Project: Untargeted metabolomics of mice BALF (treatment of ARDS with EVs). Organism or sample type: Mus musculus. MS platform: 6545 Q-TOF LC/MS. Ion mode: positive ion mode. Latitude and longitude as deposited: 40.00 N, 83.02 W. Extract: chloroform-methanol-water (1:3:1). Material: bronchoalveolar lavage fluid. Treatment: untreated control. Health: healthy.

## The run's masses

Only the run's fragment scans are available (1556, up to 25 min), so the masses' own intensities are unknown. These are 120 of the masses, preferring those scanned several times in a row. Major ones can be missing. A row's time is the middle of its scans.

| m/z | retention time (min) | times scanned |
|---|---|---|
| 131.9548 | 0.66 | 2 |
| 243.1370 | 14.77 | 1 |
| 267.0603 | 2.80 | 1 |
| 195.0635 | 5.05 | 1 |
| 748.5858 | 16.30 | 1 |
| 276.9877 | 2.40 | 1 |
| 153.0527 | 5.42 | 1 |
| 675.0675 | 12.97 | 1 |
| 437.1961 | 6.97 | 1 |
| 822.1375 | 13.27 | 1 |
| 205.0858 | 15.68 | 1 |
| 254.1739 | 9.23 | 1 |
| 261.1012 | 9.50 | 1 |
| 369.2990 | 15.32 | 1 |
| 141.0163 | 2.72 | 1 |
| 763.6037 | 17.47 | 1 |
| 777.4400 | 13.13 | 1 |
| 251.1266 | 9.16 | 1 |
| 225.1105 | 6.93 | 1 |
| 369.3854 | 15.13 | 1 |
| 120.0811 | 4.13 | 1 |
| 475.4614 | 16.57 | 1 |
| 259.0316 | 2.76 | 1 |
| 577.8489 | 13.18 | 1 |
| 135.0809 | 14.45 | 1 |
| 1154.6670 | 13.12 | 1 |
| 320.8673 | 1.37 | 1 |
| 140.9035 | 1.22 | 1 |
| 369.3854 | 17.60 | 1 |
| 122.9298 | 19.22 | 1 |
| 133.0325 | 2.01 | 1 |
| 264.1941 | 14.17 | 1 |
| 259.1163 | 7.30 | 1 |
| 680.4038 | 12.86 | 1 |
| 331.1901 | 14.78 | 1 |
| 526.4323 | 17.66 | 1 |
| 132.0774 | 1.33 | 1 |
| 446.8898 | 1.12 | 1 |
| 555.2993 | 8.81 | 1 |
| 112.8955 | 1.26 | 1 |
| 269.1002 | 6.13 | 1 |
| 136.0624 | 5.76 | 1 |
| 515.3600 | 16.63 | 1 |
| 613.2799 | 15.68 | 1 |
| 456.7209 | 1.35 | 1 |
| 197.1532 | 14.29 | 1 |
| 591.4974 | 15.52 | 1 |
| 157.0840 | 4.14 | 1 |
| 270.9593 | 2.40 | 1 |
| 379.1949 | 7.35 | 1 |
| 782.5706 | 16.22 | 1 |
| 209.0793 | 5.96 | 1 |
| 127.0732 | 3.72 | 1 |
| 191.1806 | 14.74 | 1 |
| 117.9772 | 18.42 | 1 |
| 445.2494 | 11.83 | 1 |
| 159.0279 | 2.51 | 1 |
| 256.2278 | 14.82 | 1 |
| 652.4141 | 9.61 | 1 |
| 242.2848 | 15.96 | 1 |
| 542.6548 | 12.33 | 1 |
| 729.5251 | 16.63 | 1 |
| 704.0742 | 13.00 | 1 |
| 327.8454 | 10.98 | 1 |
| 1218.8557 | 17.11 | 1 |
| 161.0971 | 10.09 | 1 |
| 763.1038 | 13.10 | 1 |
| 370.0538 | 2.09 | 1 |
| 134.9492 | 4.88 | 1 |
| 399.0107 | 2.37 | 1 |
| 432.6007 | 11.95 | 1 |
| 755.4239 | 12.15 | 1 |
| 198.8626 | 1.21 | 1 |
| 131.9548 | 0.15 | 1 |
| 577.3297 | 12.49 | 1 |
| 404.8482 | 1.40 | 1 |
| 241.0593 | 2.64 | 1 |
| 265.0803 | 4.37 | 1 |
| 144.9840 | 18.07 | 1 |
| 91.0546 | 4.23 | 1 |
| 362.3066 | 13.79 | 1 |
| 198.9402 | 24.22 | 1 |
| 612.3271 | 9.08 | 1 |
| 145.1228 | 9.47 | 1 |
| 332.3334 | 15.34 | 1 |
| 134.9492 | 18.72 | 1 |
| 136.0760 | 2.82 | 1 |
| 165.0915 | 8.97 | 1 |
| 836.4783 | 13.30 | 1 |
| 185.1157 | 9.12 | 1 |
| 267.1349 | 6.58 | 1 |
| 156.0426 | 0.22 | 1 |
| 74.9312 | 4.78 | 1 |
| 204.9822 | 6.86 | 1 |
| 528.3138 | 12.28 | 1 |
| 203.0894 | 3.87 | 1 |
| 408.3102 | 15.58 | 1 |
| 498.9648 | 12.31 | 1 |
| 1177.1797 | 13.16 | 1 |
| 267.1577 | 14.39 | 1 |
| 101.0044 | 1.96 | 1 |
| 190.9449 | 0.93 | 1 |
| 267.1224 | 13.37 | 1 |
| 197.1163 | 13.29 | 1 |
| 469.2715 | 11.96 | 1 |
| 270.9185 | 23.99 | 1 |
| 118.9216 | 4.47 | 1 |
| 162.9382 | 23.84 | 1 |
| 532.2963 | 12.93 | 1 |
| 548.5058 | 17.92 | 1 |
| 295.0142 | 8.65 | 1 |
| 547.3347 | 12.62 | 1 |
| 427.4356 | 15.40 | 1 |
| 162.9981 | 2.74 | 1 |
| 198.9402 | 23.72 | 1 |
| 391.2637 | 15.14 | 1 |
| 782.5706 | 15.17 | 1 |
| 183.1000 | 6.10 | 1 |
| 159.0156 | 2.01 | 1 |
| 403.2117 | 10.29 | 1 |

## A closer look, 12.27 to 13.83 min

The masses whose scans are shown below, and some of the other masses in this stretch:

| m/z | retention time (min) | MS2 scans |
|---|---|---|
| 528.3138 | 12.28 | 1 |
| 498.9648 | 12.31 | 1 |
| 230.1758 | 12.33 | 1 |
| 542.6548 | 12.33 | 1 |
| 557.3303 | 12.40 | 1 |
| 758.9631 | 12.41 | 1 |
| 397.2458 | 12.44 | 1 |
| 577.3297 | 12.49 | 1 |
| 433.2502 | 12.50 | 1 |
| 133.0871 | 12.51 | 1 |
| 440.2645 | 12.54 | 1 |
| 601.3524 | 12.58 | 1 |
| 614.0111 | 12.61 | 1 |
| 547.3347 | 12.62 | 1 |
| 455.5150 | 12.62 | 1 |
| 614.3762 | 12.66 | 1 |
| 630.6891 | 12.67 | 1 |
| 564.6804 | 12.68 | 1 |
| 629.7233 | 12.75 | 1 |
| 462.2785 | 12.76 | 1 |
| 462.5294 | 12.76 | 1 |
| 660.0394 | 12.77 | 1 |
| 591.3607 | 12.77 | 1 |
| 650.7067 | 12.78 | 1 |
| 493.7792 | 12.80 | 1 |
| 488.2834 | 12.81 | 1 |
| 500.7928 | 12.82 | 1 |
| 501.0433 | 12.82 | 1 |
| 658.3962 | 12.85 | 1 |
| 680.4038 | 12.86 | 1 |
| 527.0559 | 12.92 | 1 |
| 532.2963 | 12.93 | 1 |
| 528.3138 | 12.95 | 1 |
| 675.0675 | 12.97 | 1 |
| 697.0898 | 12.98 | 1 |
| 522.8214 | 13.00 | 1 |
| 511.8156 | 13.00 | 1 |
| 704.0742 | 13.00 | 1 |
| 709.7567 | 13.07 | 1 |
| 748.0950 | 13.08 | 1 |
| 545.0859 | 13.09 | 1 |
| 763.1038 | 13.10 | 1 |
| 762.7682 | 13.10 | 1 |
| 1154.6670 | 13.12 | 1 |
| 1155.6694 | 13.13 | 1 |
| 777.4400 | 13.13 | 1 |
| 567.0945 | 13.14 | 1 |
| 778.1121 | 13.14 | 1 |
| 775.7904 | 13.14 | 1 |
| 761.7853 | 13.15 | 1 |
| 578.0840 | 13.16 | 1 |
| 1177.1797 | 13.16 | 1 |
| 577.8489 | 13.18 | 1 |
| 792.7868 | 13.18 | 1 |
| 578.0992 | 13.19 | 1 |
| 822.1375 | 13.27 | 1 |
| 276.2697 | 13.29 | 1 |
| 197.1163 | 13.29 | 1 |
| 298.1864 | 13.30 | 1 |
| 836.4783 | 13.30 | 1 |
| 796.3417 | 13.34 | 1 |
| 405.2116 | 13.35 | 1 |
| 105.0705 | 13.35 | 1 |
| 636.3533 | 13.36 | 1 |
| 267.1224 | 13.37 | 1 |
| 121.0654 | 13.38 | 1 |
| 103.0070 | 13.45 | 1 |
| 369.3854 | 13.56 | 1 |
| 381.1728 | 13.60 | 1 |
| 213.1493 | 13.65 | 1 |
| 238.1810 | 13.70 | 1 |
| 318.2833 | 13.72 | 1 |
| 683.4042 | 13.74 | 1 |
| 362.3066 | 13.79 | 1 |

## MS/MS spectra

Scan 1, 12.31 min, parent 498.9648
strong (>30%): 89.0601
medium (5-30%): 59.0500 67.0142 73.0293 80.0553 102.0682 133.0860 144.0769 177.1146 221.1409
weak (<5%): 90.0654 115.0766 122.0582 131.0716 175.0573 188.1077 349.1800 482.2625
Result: Not annotated.

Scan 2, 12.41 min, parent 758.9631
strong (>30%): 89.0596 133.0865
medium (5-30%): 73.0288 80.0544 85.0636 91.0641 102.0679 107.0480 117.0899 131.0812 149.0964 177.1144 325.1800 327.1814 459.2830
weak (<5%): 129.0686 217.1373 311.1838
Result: No annotation.

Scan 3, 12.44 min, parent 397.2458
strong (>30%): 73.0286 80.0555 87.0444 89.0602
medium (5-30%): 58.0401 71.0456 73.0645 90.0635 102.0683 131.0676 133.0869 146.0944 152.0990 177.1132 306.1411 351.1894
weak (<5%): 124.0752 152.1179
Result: Tentative composition C18H37O9+. Possibly formed in the source. Confidence 0.55.
Assigned peaks:
m/z 73.0286 C3H5O2+
m/z 73.0645 C4H9O+
m/z 87.0444 C4H7O2+
m/z 89.0602 C4H9O2+
m/z 133.0869 C6H13O3+
m/z 177.1132 C8H17O4+

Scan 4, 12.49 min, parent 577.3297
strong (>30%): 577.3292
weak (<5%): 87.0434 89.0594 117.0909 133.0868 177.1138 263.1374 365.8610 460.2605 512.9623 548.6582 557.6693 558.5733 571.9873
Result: Not annotated.

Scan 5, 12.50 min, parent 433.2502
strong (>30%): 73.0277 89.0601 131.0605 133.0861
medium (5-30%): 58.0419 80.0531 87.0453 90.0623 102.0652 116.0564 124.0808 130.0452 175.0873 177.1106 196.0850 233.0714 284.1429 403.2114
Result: No annotation.

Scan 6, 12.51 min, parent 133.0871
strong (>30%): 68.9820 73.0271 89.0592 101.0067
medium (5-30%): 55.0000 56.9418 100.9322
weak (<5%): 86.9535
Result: C6H13O3+; most likely C6H12O3 as [M+H]+. No structure assigned.

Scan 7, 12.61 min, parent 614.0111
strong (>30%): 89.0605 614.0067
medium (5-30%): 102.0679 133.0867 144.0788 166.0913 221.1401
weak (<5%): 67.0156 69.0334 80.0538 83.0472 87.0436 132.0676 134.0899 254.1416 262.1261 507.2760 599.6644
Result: Unknown.

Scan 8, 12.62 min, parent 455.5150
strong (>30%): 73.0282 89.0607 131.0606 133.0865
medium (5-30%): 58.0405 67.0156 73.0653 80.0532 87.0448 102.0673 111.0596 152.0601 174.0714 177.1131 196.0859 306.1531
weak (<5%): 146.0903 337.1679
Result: No annotation.

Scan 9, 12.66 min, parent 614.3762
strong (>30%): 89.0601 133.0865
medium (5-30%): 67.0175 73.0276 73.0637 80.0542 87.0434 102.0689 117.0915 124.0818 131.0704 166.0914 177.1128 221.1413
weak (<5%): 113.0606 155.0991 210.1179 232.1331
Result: Unknown.

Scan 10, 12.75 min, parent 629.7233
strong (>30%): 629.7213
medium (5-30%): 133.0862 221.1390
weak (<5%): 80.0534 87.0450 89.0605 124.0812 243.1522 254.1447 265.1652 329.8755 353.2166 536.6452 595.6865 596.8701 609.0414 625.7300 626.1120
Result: Unassigned.

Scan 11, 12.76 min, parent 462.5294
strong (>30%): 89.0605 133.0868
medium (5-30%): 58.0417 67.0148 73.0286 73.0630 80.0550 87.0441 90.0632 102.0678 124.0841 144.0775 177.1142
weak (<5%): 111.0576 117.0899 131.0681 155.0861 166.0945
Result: Not annotated.

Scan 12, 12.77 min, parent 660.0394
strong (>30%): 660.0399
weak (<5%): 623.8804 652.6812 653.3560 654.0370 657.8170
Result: Likely inorganic or metal-containing ion. Confidence 0.65.

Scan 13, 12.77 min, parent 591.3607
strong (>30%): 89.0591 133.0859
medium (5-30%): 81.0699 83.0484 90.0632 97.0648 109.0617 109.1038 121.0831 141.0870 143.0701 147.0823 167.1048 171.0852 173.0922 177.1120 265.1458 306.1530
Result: [M+H]+ of C26H54O14, probably HO-PEG13-OH, OCCOCCOCCOCCOCCOCCOCCOCCOCCOCCOCCOCCOCCO. Confidence 0.83. Class: Organooxygen compounds.
Ranked candidates for C26H54O14 [M+H]+:
83% HO-PEG13-OH, OCCOCCOCCOCCOCCOCCOCCOCCOCCOCCOCCOCCOCCO
17% other
Assigned peaks:
m/z 81.0699 C6H9+
m/z 83.0484 C5H7O+
m/z 89.0591 C4H9O2+
m/z 97.0648 C6H9O+
m/z 133.0859 C6H13O3+
m/z 143.0701 C7H11O3+
m/z 177.1120 C8H17O4+

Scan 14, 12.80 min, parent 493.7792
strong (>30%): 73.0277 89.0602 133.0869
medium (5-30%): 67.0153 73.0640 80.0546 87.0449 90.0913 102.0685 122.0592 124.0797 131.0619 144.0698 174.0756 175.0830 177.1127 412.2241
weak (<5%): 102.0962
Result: No confident match or formula.

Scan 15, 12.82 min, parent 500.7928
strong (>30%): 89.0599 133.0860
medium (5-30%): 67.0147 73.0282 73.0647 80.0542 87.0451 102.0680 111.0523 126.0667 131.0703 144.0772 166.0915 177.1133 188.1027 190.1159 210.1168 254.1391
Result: Unknown.

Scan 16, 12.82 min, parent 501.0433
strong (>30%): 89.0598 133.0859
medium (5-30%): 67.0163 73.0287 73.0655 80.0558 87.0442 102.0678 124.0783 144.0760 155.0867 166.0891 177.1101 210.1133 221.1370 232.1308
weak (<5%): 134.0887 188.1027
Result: Unknown.

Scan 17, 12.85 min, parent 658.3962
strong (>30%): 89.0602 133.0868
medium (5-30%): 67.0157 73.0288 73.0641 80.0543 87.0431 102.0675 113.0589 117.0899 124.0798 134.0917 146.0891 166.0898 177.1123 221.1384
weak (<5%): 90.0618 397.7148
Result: Unknown.

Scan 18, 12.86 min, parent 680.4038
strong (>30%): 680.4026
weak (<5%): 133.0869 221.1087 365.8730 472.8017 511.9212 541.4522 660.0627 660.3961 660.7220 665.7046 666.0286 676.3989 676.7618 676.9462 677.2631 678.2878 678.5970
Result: Neutral losses: HF to 660.3961.

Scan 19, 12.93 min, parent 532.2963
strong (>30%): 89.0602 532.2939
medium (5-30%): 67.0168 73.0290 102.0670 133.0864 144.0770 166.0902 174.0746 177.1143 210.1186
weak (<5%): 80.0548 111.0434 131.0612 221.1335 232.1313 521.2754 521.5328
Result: Not annotated.

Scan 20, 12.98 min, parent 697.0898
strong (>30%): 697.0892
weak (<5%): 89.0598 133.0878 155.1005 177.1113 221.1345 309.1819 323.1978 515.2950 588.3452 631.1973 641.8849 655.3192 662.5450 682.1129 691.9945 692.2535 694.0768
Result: Unassigned.

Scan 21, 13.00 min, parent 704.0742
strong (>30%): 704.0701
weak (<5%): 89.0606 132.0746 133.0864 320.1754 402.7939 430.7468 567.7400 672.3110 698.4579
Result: No confident match or formula.

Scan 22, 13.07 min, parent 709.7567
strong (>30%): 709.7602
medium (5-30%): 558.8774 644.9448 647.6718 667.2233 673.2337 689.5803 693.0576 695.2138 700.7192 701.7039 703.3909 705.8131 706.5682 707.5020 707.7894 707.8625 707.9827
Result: Unknown.

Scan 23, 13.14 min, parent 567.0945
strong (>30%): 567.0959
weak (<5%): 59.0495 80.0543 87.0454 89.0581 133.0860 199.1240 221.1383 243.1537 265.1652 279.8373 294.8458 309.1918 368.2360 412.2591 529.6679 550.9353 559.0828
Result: Unknown.

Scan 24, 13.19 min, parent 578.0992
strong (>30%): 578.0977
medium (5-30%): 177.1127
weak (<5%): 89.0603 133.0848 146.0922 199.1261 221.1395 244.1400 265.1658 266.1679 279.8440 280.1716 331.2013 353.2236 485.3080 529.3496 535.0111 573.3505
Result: Not annotated.

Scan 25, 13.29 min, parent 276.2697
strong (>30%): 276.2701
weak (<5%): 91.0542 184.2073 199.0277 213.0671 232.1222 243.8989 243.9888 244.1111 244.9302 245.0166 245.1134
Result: The ion is C19H34N+.

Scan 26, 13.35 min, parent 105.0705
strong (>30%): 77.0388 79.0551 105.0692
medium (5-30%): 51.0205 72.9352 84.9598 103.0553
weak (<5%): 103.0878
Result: The ion is C8H9+. Confidence 1.00.
Assigned peaks:
m/z 77.0388 C6H5+ loss of C2H4
m/z 79.0551 C6H7+ loss of C2H2
m/z 105.0692 C8H9+ precursor

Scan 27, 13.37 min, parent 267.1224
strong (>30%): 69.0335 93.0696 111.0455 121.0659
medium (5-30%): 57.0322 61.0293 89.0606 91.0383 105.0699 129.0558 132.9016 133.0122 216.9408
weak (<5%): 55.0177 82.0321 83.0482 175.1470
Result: The ion is C14H19O5+. Confidence 1.00.
Ranked candidates for C14H20O6 [M+H-H2O]+:
6% Cc1ccc(C2OC(CO)C(O)C(C(O)CO)O2)cc1
6% Cc1ccc(C2OCC(O)C(C(O)C(O)CO)O2)cc1
88% other
Assigned peaks:
m/z 61.0293 C2H5O2+
m/z 69.0335 C4H5O+ loss of C10H14O4
m/z 89.0606 C4H9O2+ loss of C10H10O3
m/z 91.0383 C3H7O3+ loss of C11H12O2
m/z 93.0696 C7H9+ loss of C7H10O5
m/z 105.0699 C8H9+ loss of C6H10O5
m/z 121.0659 C8H9O+ loss of C6H10O4
m/z 129.0558 C6H9O3+ loss of C8H10O2

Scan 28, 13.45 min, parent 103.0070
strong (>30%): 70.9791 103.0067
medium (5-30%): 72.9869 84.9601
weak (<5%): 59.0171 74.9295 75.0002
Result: Likely inorganic or metal-containing ion. Confidence 0.80.

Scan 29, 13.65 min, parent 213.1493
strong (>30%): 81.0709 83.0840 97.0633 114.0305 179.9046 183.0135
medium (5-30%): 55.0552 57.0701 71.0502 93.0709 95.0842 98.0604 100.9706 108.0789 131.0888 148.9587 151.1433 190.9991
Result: Tentative composition C12H21O3+.

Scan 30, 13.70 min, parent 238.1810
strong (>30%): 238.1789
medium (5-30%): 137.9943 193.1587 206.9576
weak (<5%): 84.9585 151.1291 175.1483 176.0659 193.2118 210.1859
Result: Neutral losses: CO to 210.1859, CH3NO to 193.1587.

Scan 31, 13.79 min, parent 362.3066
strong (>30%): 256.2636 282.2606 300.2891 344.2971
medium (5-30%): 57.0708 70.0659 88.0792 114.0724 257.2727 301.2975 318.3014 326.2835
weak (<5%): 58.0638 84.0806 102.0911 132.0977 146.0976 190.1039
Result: The ion is C23H40NO2+.

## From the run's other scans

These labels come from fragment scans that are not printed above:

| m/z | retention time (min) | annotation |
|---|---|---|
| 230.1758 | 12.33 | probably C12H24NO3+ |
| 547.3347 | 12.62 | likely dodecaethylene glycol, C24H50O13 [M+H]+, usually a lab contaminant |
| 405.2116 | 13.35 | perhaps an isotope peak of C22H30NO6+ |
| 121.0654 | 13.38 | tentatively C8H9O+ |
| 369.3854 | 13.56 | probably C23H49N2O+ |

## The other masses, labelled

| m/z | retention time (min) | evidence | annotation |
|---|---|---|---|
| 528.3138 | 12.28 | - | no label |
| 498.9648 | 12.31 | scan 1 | no label |
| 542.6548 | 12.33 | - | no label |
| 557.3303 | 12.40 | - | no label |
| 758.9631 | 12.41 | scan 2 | no label |
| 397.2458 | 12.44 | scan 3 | tentatively C18H37O9+ |
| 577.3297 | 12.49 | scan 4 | no label |
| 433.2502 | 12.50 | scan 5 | no label |
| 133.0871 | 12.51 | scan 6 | probably C6H12O3 [M+H]+ |
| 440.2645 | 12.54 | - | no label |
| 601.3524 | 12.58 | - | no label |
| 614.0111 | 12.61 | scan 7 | no label |
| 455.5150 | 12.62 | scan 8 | no label |
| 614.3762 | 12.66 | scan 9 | no label |
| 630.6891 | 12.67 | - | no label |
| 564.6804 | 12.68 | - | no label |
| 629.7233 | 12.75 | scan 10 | no label |
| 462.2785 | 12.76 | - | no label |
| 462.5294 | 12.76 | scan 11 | no label |
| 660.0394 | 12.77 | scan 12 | probably an inorganic or metal-containing ion |
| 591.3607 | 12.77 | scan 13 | likely HO-PEG13-OH, C26H54O14 [M+H]+, usually a lab contaminant |
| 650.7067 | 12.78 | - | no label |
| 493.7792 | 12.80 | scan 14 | no label |
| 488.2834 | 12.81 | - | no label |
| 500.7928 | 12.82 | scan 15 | no label |
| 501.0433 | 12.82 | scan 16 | no label |
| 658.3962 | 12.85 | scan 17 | no label |
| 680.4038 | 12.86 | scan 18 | no label |
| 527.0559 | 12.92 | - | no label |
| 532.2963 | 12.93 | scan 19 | no label |
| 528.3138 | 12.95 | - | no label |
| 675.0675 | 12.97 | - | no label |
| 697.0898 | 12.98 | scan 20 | no label |
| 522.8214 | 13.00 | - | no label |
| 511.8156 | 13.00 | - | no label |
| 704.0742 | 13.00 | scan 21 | no label |
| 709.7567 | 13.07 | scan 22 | no label |
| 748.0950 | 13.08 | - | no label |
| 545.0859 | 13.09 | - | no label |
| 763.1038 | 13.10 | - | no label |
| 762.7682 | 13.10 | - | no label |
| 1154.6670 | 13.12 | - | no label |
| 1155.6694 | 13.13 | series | likely a PEG-type polymer or detergent, one of a series 44.026 Da apart in neutral mass |
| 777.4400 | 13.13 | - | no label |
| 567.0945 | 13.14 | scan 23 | no label |
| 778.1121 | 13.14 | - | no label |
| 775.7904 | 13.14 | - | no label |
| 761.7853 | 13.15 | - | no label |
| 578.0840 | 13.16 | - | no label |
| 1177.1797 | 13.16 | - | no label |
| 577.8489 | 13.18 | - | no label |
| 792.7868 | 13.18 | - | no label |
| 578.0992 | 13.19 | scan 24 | no label |
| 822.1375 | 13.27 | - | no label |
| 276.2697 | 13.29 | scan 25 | probably C19H34N+ |
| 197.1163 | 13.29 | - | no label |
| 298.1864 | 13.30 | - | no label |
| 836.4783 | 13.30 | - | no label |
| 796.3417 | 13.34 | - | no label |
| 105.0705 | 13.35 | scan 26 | C8H9+ |
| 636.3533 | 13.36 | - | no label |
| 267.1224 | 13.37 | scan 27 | C14H19O5+ |
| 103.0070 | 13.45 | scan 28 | probably an inorganic or metal-containing ion |
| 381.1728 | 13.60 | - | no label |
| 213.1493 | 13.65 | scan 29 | tentatively C12H21O3+ |
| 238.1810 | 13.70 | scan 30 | no label |
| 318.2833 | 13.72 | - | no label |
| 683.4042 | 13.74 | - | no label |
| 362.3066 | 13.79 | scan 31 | probably C23H40NO2+ |